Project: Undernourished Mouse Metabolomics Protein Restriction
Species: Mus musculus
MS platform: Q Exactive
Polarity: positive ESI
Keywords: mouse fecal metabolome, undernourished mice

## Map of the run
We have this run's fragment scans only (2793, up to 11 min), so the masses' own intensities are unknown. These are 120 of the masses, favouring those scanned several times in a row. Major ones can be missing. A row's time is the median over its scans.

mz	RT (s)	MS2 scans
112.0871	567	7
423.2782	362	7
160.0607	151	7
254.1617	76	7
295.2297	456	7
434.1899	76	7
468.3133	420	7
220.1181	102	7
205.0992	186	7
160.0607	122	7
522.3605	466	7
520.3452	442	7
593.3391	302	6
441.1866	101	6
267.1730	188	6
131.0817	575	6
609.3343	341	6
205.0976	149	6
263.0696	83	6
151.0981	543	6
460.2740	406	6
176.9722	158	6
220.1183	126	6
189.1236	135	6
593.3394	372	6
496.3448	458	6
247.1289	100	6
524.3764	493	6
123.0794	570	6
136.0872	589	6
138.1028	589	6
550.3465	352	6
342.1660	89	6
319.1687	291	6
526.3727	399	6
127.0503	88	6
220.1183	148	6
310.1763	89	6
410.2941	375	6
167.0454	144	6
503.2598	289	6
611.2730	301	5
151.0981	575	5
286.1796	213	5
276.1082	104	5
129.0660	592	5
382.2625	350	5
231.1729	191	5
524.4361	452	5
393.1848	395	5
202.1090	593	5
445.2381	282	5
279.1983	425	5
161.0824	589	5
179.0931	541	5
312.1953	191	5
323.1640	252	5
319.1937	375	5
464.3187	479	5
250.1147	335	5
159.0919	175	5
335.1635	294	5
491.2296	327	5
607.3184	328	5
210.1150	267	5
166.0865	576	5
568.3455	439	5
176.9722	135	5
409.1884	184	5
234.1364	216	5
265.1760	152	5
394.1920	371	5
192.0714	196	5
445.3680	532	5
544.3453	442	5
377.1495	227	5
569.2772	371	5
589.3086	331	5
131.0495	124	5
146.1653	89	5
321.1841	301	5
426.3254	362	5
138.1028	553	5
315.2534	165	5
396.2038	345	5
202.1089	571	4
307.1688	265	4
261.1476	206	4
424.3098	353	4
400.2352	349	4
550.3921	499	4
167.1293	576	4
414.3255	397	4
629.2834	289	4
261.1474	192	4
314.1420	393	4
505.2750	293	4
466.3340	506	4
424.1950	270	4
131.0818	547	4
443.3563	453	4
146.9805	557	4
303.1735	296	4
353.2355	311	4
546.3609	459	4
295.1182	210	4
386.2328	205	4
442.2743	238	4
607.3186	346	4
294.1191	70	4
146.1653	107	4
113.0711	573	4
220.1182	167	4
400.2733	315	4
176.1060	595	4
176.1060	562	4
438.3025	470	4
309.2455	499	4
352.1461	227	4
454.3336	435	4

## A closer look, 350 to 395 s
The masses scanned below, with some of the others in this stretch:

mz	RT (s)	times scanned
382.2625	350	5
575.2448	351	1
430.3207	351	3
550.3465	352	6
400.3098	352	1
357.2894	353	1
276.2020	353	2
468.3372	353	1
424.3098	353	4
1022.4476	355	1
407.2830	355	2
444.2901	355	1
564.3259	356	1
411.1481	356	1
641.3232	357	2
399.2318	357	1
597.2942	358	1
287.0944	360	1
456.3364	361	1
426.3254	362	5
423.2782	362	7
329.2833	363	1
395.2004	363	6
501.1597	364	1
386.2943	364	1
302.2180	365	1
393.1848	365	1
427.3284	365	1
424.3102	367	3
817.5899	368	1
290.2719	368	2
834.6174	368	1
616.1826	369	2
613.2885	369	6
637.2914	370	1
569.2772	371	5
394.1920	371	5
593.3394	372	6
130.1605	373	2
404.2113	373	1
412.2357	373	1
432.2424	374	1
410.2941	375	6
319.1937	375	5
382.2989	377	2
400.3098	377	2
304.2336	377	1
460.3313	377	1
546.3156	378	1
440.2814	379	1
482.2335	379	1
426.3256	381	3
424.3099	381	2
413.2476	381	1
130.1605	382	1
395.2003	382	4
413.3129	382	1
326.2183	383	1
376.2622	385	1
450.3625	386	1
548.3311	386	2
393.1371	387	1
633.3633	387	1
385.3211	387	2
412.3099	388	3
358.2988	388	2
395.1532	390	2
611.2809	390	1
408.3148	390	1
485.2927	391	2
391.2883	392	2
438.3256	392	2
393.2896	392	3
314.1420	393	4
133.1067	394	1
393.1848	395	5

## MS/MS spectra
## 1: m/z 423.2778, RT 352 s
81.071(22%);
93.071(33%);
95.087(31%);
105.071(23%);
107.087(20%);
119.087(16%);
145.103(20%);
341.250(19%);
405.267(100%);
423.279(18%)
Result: The ion is C24H39O6+.
Peak assignments: 81.071 C6H9+; 93.071 C7H9+; 95.087 C7H11+; 105.071 C8H9+; 107.087 C8H11+; 119.087 C9H11+; 145.103 C11H13+; 341.250 C23H33O2+; 405.267 C24H37O5+ (H2O lost); 423.279 precursor

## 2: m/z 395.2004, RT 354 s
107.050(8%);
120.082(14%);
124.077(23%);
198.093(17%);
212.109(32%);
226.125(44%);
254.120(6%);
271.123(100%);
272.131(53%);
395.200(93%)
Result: Likely formula C23H26N2O4 ([M+H]+, ion C23H27N2O4+). This scan alone may not settle the call.
Peak assignments: 107.050 C7H7O+; 120.082 C8H10N+; 124.077 C7H10NO+; 198.093 C13H12NO+; 212.109 C14H14NO+; 226.125 C15H16NO+; 254.120 C16H16NO2+; 272.131 C16H18NO3+; 395.200 precursor

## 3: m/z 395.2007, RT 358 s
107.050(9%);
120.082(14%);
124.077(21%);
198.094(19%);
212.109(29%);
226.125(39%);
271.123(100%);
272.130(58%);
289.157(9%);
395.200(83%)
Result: Tentative composition C23H27N2O4+. This scan alone may not settle the call.
Peak assignments: 107.050 C7H7O+; 120.082 C8H10N+; 124.077 C7H10NO+; 198.094 C13H12NO+; 212.109 C14H14NO+; 226.125 C15H16NO+; 272.130 C16H18NO3+; 289.157 C16H21N2O3+; 395.200 precursor

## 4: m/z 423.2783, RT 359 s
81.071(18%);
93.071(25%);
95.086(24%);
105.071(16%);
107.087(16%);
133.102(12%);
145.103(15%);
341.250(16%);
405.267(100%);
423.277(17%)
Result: Likely formula C24H38O6 ([M+H]+, ion C24H39O6+).
Peak assignments: 81.071 C6H9+; 93.071 C7H9+; 95.086 C7H11+; 105.071 C8H9+; 107.087 C8H11+; 133.102 C10H13+; 145.103 C11H13+; 341.250 C23H33O2+; 405.267 C24H37O5+ (H2O lost); 423.277 precursor

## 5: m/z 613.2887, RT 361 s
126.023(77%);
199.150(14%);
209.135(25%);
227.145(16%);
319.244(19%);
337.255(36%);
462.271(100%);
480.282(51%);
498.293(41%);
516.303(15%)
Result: [M+NH4]+ of C26H45NO10S2; a weak lead is 3-Sulfocholyltaurine, CC(CCC(=O)NCCS(=O)(=O)O)C1CCC2C3C(O)CC4CC(OS(=O)(=O)O)CCC4(C)C3CC(O)C12C or something close to it. Class: Steroids and steroid derivatives.
Structure candidates for C26H45NO10S2 [M+NH4]+, most likely first: 0.26 3-Sulfocholyltaurine, CC(CCC(=O)NCCS(=O)(=O)O)C1CCC2C3C(O)CC4CC(OS(=O)(=O)O)CCC4(C)C3CC(O)C12C; 0.16 CC(CCC(=O)NCCS(=O)(=O)O)C1CCC2C3C(OS(=O)(=O)O)CC4CC(O)CCC4(C)C3CC(O)C12C; 0.58 not listed
Peak assignments: 126.023 C2H8NO3S+; 199.150 C15H19+; 227.145 C16H19O+; 498.293 C23H48NO6S2+; 516.303 C26H46NO7S+ (H3NO3S lost)

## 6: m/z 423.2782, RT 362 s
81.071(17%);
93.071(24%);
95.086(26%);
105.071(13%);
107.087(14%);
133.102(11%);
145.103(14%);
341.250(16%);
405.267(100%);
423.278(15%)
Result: Likely formula C24H38O6 ([M+H]+, ion C24H39O6+).
Peak assignments: 81.071 C6H9+; 93.071 C7H9+; 95.086 C7H11+; 105.071 C8H9+; 107.087 C8H11+; 133.102 C10H13+; 145.103 C11H13+; 341.250 C23H33O2+; 405.267 C24H37O5+ (H2O lost); 423.278 precursor

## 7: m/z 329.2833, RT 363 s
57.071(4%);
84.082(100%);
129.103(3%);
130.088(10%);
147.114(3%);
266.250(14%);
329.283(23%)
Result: [M+H]+ of C18H36N2O3; a weak lead is Lauroyl Lysine, CCCCCCCCCCCC(=O)NCCCCC(N)C(=O)O or something close to it. Class: Carboxylic acids and derivatives.
Peak assignments: 84.082 C5H10N+; 130.088 C6H12NO2+; 266.250 C17H32NO+ (CH5NO2 lost); 329.283 precursor

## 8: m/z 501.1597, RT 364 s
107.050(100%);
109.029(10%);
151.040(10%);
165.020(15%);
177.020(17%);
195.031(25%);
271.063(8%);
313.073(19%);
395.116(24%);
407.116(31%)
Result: Likely formula C29H24O8 ([M+H]+, ion C29H25O8+).
Structure candidates for C29H24O8 [M+H]+, most likely first: 0.13 gericudranin D, O=C1c2c(O)c(Cc3ccc(O)cc3)c(O)c(Cc3ccc(O)cc3)c2OC(c2ccc(O)cc2)C1O; 0.87 not listed
Peak assignments: 107.050 C7H7O+; 109.029 C6H5O2+; 151.040 C8H7O3+; 165.020 C8H5O4+; 177.020 C9H5O4+; 195.031 C9H7O5+; 271.063 C15H11O5+; 313.073 C17H13O6+; 395.116 C22H19O7+; 407.116 C23H19O7+ (C6H6O lost)

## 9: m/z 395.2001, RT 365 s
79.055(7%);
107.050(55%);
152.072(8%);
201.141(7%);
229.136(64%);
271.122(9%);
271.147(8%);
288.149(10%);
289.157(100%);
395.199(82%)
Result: Likely formula C23H26N2O4 ([M+H]+, ion C23H27N2O4+).
Peak assignments: 79.055 C6H7+; 107.050 C7H7O+; 152.072 C8H10NO2+; 201.141 C13H17N2+; 229.136 C14H17N2O+; 271.147 C16H19N2O2+; 289.157 C16H21N2O3+; 395.199 precursor

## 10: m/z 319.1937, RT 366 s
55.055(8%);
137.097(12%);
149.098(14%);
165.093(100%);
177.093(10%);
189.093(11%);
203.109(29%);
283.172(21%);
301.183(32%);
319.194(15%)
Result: The ion is C19H27O4+.
Peak assignments: 55.055 C4H7+; 137.097 C9H13O+; 149.098 C10H13O+; 165.093 C10H13O2+; 177.093 C11H13O2+; 189.093 C12H13O2+; 203.109 C13H15O2+; 283.172 C19H23O2+ (2 H2O lost); 301.183 C19H25O3+ (H2O lost); 319.194 precursor

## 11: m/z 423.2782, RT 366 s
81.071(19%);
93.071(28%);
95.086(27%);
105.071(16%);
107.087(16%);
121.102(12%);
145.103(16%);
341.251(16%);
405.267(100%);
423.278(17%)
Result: Likely formula C24H38O6 ([M+H]+, ion C24H39O6+).
Peak assignments: 81.071 C6H9+; 93.071 C7H9+; 95.086 C7H11+; 105.071 C8H9+; 107.087 C8H11+; 121.102 C9H13+; 145.103 C11H13+; 341.251 C23H33O2+; 405.267 C24H37O5+ (H2O lost); 423.278 precursor

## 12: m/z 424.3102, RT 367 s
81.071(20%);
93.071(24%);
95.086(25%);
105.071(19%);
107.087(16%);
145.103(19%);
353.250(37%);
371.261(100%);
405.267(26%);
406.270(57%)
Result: Likely formula C24H38O5 ([M+NH4]+, ion C24H42NO5+). Class: Steroids and steroid derivatives.
Structure candidates for C24H38O5 [M+NH4]+, most likely first: 0.21 3-Dehydrocholic acid, CC(CCC(=O)O)C1CCC2C3C(O)CC4CC(=O)CCC4(C)C3CC(O)C12C; 0.03 CC(CCC(=O)O)C1CCC2C3CCC4CC(O)CC(=O)C4(C)C3CC(O)C12C; 0.76 not listed
Peak assignments: 81.071 C6H9+; 93.071 C7H9+; 95.086 C7H11+; 105.071 C8H9+; 107.087 C8H11+; 145.103 C11H13+; 353.250 C24H33O2+; 371.261 C24H35O3+ (2 H2O + NH3 lost)

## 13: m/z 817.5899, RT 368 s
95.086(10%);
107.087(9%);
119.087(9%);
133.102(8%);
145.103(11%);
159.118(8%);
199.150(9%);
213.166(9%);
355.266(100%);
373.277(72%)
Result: The ion is C48H81O10+. Class: Steroids and steroid derivatives.
Peak assignments: 95.086 C7H11+; 107.087 C8H11+; 119.087 C9H11+; 133.102 C10H13+; 145.103 C11H13+; 159.118 C12H15+; 199.150 C15H19+; 213.166 C16H21+; 355.266 C24H35O2+; 373.277 C24H37O3+

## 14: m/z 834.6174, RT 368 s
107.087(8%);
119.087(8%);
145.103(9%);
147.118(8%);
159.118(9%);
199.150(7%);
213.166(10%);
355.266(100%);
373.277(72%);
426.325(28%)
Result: [2M+NH4]+ of C24H40O5; probably cholic acid, CC(CCC(=O)O)C1CCC2C3C(O)CC4CC(O)CCC4(C)C3CC(O)C12C or a near isomer. Class: Steroids and steroid derivatives. This ion alone may not settle the call.
Peak assignments: 107.087 C8H11+; 119.087 C9H11+; 145.103 C11H13+; 147.118 C11H15+; 159.118 C12H15+; 199.150 C15H19+; 213.166 C16H21+; 355.266 C24H35O2+; 373.277 C24H37O3+; 426.325 C24H44NO5+

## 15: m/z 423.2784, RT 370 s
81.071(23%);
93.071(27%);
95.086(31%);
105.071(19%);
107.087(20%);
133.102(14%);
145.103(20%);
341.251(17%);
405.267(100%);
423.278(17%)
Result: Likely formula C24H38O6 ([M+H]+, ion C24H39O6+).
Peak assignments: 81.071 C6H9+; 93.071 C7H9+; 95.086 C7H11+; 105.071 C8H9+; 107.087 C8H11+; 133.102 C10H13+; 145.103 C11H13+; 341.251 C23H33O2+; 405.267 C24H37O5+ (H2O lost); 423.278 precursor

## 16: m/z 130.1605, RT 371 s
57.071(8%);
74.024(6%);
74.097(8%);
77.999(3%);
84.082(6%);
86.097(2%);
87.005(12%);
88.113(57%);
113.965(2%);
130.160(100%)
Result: The ion is C8H20N+. Class: Organonitrogen compounds.
Peak assignments: 57.071 C4H9+ (C4H11N lost); 74.097 C4H12N+ (C4H8 lost); 88.113 C5H14N+ (C3H6 lost); 130.160 precursor

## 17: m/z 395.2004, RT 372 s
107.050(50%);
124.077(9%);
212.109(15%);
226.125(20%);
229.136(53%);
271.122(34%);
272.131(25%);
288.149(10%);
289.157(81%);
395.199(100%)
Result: Likely formula C23H26N2O4 ([M+H]+, ion C23H27N2O4+).
Peak assignments: 107.050 C7H7O+; 124.077 C7H10NO+; 212.109 C14H14NO+; 226.125 C15H16NO+; 229.136 C14H17N2O+; 272.131 C16H18NO3+; 289.157 C16H21N2O3+; 395.199 precursor

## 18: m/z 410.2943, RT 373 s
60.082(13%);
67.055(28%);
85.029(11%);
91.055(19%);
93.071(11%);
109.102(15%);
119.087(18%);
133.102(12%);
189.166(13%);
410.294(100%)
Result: [M+H]+ of CAR 16:3;O, C23H39NO5 (rule-based lipid annotation). The places of the oxygens and of any double bond are not determined.
Peak assignments: 60.082 C3H10N+; 67.055 C5H7+; 85.029 C4H5O2+; 91.055 C7H7+; 93.071 C7H9+; 109.102 C8H13+; 119.087 C9H11+; 133.102 C10H13+; 189.166 C14H21+; 410.294 precursor

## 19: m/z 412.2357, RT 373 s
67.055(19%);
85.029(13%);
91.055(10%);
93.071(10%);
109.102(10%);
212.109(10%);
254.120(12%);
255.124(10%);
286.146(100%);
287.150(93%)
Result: Fragments with one fitting formula: 109.102 C8H13+, 93.071 C7H9+, 91.055 C7H7+, 85.029 C4H5O2+, 67.055 C5H7+.

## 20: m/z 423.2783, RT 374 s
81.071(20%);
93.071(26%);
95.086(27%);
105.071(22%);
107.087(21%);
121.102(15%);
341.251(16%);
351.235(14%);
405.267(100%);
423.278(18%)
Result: Likely formula C24H38O6 ([M+H]+, ion C24H39O6+).
Peak assignments: 81.071 C6H9+; 93.071 C7H9+; 95.086 C7H11+; 105.071 C8H9+; 107.087 C8H11+; 121.102 C9H13+; 341.251 C23H33O2+; 351.235 C24H31O2+; 405.267 C24H37O5+ (H2O lost); 423.278 precursor

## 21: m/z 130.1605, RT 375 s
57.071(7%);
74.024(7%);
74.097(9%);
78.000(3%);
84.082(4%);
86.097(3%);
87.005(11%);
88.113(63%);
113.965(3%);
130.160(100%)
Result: The ion is C8H20N+. Class: Organonitrogen compounds.
Peak assignments: 57.071 C4H9+ (C4H11N lost); 74.097 C4H12N+ (C4H8 lost); 86.097 C5H12N+ (C3H8 lost); 88.113 C5H14N+ (C3H6 lost); 130.160 precursor

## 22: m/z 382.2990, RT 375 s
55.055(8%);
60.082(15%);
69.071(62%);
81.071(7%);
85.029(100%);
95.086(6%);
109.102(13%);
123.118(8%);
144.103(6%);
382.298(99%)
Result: acylcarnitine; CAR 15:2; C22H39NO4; [M+H]+.
Peak assignments: 55.055 C4H7+; 60.082 C3H10N+; 69.071 C5H9+; 81.071 C6H9+; 85.029 C4H5O2+; 95.086 C7H11+; 109.102 C8H13+; 123.118 C9H15+; 144.103 C7H14NO2+; 382.298 precursor

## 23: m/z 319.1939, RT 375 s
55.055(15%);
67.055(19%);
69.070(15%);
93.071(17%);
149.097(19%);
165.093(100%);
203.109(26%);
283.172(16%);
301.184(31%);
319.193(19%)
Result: The ion is C19H27O4+.
Peak assignments: 55.055 C4H7+; 67.055 C5H7+; 69.070 C5H9+; 93.071 C7H9+; 149.097 C10H13O+; 165.093 C10H13O2+; 203.109 C13H15O2+; 283.172 C19H23O2+ (2 H2O lost); 301.184 C19H25O3+ (H2O lost); 319.193 precursor

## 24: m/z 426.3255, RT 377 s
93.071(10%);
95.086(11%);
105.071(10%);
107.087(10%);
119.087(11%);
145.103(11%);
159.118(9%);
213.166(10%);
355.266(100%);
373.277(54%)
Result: [M+NH4]+, C24H40O5, CC(CCC(=O)O)C1CCC2C3C(O)CC4CC(O)CCC4(C)C3CC(O)C12C, cholic acid [level 2]. (Steroids and steroid derivatives).
Peak assignments: 93.071 C7H9+; 95.086 C7H11+; 105.071 C8H9+; 107.087 C8H11+; 119.087 C9H11+; 145.103 C11H13+; 159.118 C12H15+; 213.166 C16H21+; 355.266 C24H35O2+; 373.277 C24H37O3+ (2 H2O + NH3 lost)

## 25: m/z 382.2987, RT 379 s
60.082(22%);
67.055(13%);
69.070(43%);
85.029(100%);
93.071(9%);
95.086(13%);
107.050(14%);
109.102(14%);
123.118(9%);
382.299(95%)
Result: The ion is C22H40NO4+.
Peak assignments: 60.082 C3H10N+; 67.055 C5H7+; 69.070 C5H9+; 85.029 C4H5O2+; 93.071 C7H9+; 95.086 C7H11+; 107.050 C7H7O+; 109.102 C8H13+; 123.118 C9H15+; 382.299 precursor

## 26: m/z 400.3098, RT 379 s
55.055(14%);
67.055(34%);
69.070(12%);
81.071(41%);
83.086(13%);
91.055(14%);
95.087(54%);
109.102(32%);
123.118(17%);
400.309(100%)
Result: Likely formula C22H41NO5 ([M+H]+, ion C22H42NO5+).
Peak assignments: 55.055 C4H7+; 67.055 C5H7+; 69.070 C5H9+; 81.071 C6H9+; 83.086 C6H11+; 91.055 C7H7+; 95.087 C7H11+; 109.102 C8H13+; 123.118 C9H15+; 400.309 precursor

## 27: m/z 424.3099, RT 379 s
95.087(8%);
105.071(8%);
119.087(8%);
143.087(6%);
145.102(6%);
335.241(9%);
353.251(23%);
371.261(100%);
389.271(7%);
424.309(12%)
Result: Level 3: C24H38O5 | [M+NH4]+ | 3-Dehydrocholic acid or isomer | C(CC(=O)O)C(C)C1CCC2C3C(O)CC4CC(=O)CCC4(C)C3CC(O)C12C. Belongs to Steroids and steroid derivatives.
Peak assignments: 95.087 C7H11+; 105.071 C8H9+; 119.087 C9H11+; 143.087 C11H11+; 145.102 C11H13+; 335.241 C24H31O+; 353.251 C24H33O2+; 371.261 C24H35O3+ (2 H2O + NH3 lost); 424.309 precursor

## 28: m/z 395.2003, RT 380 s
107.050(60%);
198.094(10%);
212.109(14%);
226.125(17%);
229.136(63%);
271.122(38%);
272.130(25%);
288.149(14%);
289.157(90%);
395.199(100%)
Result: Likely formula C23H26N2O4 ([M+H]+, ion C23H27N2O4+).
Peak assignments: 107.050 C7H7O+; 198.094 C13H12NO+; 212.109 C14H14NO+; 226.125 C15H16NO+; 229.136 C14H17N2O+; 272.130 C16H18NO3+; 289.157 C16H21N2O3+; 395.199 precursor

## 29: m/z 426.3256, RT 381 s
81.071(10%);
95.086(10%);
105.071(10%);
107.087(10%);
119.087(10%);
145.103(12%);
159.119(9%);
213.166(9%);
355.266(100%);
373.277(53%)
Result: Putatively cholic acid (C24H40O5, [M+NH4]+): CC(CCC(=O)O)C1CCC2C3C(O)CC4CC(O)CCC4(C)C3CC(O)C12C No standard was run, so an isomer is possible. Class: Lipids and lipid-like molecules > Steroids and steroid derivatives.
Peak assignments: 81.071 C6H9+; 95.086 C7H11+; 105.071 C8H9+; 107.087 C8H11+; 119.087 C9H11+; 145.103 C11H13+; 159.119 C12H15+; 213.166 C16H21+; 355.266 C24H35O2+; 373.277 C24H37O3+ (2 H2O + NH3 lost)

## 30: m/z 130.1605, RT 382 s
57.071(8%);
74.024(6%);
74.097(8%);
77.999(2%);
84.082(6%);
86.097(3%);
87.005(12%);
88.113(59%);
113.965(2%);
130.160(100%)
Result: The ion is C8H20N+. Class: Organonitrogen compounds.
Peak assignments: 57.071 C4H9+ (C4H11N lost); 74.097 C4H12N+ (C4H8 lost); 86.097 C5H12N+ (C3H8 lost); 88.113 C5H14N+ (C3H6 lost); 130.160 precursor

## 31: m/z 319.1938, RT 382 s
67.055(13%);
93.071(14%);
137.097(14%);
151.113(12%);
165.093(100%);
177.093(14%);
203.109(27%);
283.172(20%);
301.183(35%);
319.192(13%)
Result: Likely formula C19H26O4 ([M+H]+, ion C19H27O4+).
Structure candidates for C19H26O4 [M+H]+, most likely first: 0.12 Cc1c(C)c2c(c(C)c1O)C=CC(C)(CCCC(C)C(=O)O)O2 (in silico); 0.88 not listed
Peak assignments: 67.055 C5H7+; 93.071 C7H9+; 137.097 C9H13O+; 151.113 C10H15O+; 165.093 C10H13O2+; 177.093 C11H13O2+; 203.109 C13H15O2+; 283.172 C19H23O2+ (2 H2O lost); 301.183 C19H25O3+ (H2O lost); 319.192 precursor

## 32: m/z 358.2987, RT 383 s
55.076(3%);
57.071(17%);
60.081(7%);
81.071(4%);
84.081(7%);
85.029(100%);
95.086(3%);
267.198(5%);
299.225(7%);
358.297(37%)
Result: Level 3: CAR 13:0 | C20H39NO4 | [M+H]+.
Peak assignments: 57.071 C4H9+; 60.081 C3H10N+; 81.071 C6H9+; 84.081 C5H10N+; 85.029 C4H5O2+; 299.225 C17H31O4+ (C3H9N lost); 358.297 precursor

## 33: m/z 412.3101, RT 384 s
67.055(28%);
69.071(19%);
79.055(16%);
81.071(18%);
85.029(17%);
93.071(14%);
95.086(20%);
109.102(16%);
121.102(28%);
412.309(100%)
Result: [M+H]+ of CAR 16:2;O, C23H41NO5 (rule-based lipid annotation).
Peak assignments: 67.055 C5H7+; 69.071 C5H9+; 79.055 C6H7+; 81.071 C6H9+; 85.029 C4H5O2+; 93.071 C7H9+; 95.086 C7H11+; 109.102 C8H13+; 121.102 C9H13+; 412.309 precursor

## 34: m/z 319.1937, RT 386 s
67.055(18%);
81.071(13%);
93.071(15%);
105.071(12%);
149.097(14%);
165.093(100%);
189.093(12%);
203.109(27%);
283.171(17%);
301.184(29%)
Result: The ion is C19H27O4+.
Peak assignments: 67.055 C5H7+; 81.071 C6H9+; 93.071 C7H9+; 105.071 C8H9+; 149.097 C10H13O+; 165.093 C10H13O2+; 189.093 C12H13O2+; 203.109 C13H15O2+; 283.171 C19H23O2+ (2 H2O lost); 301.184 C19H25O3+ (H2O lost)

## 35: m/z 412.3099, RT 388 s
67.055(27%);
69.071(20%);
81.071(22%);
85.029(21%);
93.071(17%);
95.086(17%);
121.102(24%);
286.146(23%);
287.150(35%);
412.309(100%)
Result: acylcarnitine; CAR 16:2;O; C23H41NO5; [M+H]+. Only the carbons, unsaturation and extra oxygens of the chain are known.
Peak assignments: 67.055 C5H7+; 69.071 C5H9+; 81.071 C6H9+; 85.029 C4H5O2+; 93.071 C7H9+; 95.086 C7H11+; 121.102 C9H13+; 412.309 precursor

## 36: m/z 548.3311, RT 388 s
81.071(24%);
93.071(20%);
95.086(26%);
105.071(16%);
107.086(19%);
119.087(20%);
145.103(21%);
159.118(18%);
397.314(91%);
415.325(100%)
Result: Likely formula C27H46O8S ([M+NH4]+, ion C27H50NO8S+). Class: Steroids and steroid derivatives.
Peak assignments: 81.071 C6H9+; 93.071 C7H9+; 95.086 C7H11+; 105.071 C8H9+; 107.086 C8H11+; 119.087 C9H11+; 145.103 C11H13+; 159.118 C12H15+; 397.314 C24H45O2S+; 415.325 C24H47O3S+

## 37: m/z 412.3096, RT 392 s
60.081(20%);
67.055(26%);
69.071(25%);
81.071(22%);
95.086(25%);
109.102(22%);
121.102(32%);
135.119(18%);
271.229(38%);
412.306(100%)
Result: acylcarnitine; CAR 16:2;O; C23H41NO5; [M+H]+.
Peak assignments: 60.081 C3H10N+; 67.055 C5H7+; 69.071 C5H9+; 81.071 C6H9+; 95.086 C7H11+; 109.102 C8H13+; 121.102 C9H13+; 135.119 C10H15+; 271.229 C16H31O3+; 412.306 precursor

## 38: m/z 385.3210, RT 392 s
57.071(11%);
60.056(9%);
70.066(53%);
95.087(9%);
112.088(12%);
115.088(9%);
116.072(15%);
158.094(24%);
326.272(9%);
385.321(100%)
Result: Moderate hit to C14:0 N-Acyl Arginine, CCCCCCCCCCCCCC(=O)NC(CCCN=C(N)N)C(=O)O; C20H40N4O3 as [M+H]+. The formula is firmer than the structure. The spectrum does not place double bonds or branches.
Peak assignments: 57.071 C4H9+; 70.066 C4H8N+; 95.087 C7H11+; 112.088 C5H10N3+; 115.088 C5H11N2O+; 116.072 C5H10NO2+; 158.094 C6H12N3O2+; 326.272 C19H36NO3+ (CH5N3 lost); 385.321 precursor

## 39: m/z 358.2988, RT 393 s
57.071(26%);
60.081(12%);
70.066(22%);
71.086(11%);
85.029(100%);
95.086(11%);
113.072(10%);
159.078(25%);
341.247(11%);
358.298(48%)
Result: acylcarnitine; CAR 13:0; C20H39NO4; [M+H]+.
Peak assignments: 57.071 C4H9+; 60.081 C3H10N+; 70.066 C4H8N+; 71.086 C5H11+; 85.029 C4H5O2+; 95.086 C7H11+; 358.298 precursor

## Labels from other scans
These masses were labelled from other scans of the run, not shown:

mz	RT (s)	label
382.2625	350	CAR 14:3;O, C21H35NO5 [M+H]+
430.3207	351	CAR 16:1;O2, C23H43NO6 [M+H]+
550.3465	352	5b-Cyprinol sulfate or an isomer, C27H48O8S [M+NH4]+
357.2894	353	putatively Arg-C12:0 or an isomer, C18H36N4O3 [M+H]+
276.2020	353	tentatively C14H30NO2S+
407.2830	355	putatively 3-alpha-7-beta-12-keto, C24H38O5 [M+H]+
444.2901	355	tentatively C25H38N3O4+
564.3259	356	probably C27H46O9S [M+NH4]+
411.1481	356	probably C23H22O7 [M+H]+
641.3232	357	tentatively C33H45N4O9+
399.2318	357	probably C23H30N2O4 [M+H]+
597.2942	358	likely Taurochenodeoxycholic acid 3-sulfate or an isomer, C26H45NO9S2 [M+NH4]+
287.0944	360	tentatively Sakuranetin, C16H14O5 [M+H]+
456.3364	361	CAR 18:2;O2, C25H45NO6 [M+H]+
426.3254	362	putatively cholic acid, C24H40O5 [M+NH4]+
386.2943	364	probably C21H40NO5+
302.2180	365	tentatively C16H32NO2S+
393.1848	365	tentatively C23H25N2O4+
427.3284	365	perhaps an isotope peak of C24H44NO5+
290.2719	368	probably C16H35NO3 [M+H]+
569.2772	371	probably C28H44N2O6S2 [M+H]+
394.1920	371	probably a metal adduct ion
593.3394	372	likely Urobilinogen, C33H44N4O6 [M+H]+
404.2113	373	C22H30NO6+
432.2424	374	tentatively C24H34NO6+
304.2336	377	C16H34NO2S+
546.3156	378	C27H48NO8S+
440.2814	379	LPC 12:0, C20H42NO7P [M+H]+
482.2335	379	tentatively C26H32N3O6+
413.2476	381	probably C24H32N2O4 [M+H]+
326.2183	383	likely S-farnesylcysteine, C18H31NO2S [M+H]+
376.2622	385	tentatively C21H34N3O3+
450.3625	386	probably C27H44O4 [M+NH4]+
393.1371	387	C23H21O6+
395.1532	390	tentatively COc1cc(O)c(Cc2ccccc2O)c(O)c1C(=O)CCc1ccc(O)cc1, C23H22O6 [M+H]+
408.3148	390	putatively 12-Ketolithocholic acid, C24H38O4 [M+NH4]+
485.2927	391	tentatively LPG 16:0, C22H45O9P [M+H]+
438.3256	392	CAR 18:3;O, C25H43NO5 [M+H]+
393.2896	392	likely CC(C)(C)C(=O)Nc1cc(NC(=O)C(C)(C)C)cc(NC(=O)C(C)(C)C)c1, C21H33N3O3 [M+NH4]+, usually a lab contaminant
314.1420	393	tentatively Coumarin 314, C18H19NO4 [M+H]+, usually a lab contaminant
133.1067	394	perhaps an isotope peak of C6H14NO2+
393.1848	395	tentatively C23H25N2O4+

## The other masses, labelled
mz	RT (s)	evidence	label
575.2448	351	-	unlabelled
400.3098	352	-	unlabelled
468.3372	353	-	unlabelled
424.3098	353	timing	probably [M+NH4]+ of the molecule that gives 407.2830 (putatively 3-alpha-7-beta-12-keto)
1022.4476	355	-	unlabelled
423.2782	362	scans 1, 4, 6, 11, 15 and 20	probably C24H38O6 [M+H]+
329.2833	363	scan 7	tentatively Lauroyl Lysine or an isomer, C18H36N2O3 [M+H]+
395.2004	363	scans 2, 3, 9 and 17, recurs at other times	probably C23H26N2O4 [M+H]+ (perhaps background, or a peak's tail)
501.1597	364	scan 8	probably C29H24O8 [M+H]+
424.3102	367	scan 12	probably C24H38O5 [M+NH4]+
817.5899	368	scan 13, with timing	probably [2M+H]+ of the molecule that gives 834.6174 (likely cholic acid or an isomer)
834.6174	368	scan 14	likely cholic acid or an isomer, C24H40O5 [2M+NH4]+
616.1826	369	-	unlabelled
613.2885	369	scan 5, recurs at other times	tentatively 3-Sulfocholyltaurine or an isomer, C26H45NO10S2 [M+NH4]+ (perhaps background, or a peak's tail)
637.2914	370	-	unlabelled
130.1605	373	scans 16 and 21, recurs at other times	C8H20N+ (perhaps background, or a peak's tail)
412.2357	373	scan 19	unlabelled
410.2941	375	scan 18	CAR 16:3;O, C23H39NO5 [M+H]+
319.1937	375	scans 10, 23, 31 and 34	probably C19H26O4 [M+H]+
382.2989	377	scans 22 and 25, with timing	CAR 15:2, C22H39NO4 [M+H]+, though it may just be [M+H-H2O]+ of the molecule that gives 400.3098 (C22H41NO5)
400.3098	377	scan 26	probably C22H41NO5 [M+H]+
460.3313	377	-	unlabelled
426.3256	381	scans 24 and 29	putatively cholic acid, C24H40O5 [M+NH4]+
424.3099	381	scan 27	tentatively 3-Dehydrocholic acid or an isomer, C24H38O5 [M+NH4]+
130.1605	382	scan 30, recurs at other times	C8H20N+ (perhaps background, or a peak's tail)
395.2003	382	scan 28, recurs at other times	probably C23H26N2O4 [M+H]+ (perhaps background, or a peak's tail)
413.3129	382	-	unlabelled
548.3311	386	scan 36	probably C27H46O8S [M+NH4]+
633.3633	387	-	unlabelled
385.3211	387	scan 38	tentatively C14:0 N-Acyl Arginine or an isomer, C20H40N4O3 [M+H]+
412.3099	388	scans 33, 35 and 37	CAR 16:2;O, C23H41NO5 [M+H]+
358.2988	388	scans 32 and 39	CAR 13:0, C20H39NO4 [M+H]+
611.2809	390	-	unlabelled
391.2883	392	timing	probably [M+H]+ of the molecule that gives 408.3148 (putatively 12-Ketolithocholic acid)

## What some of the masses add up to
- At 355 s, 2 masses probably come from one molecule, putatively 3-alpha-7-beta-12-keto (C24H38O5): 407.2830 [M+H]+ and 424.3098 [M+NH4]+.
- At 368 s, 2 masses probably come from one molecule, likely cholic acid or an isomer (C24H40O5): 834.6174 [2M+NH4]+ and 817.5899 [2M+H]+.
- At 390 s, 2 masses probably come from one molecule, putatively 12-Ketolithocholic acid (C24H38O4): 408.3148 [M+NH4]+ and 391.2883 [M+H]+.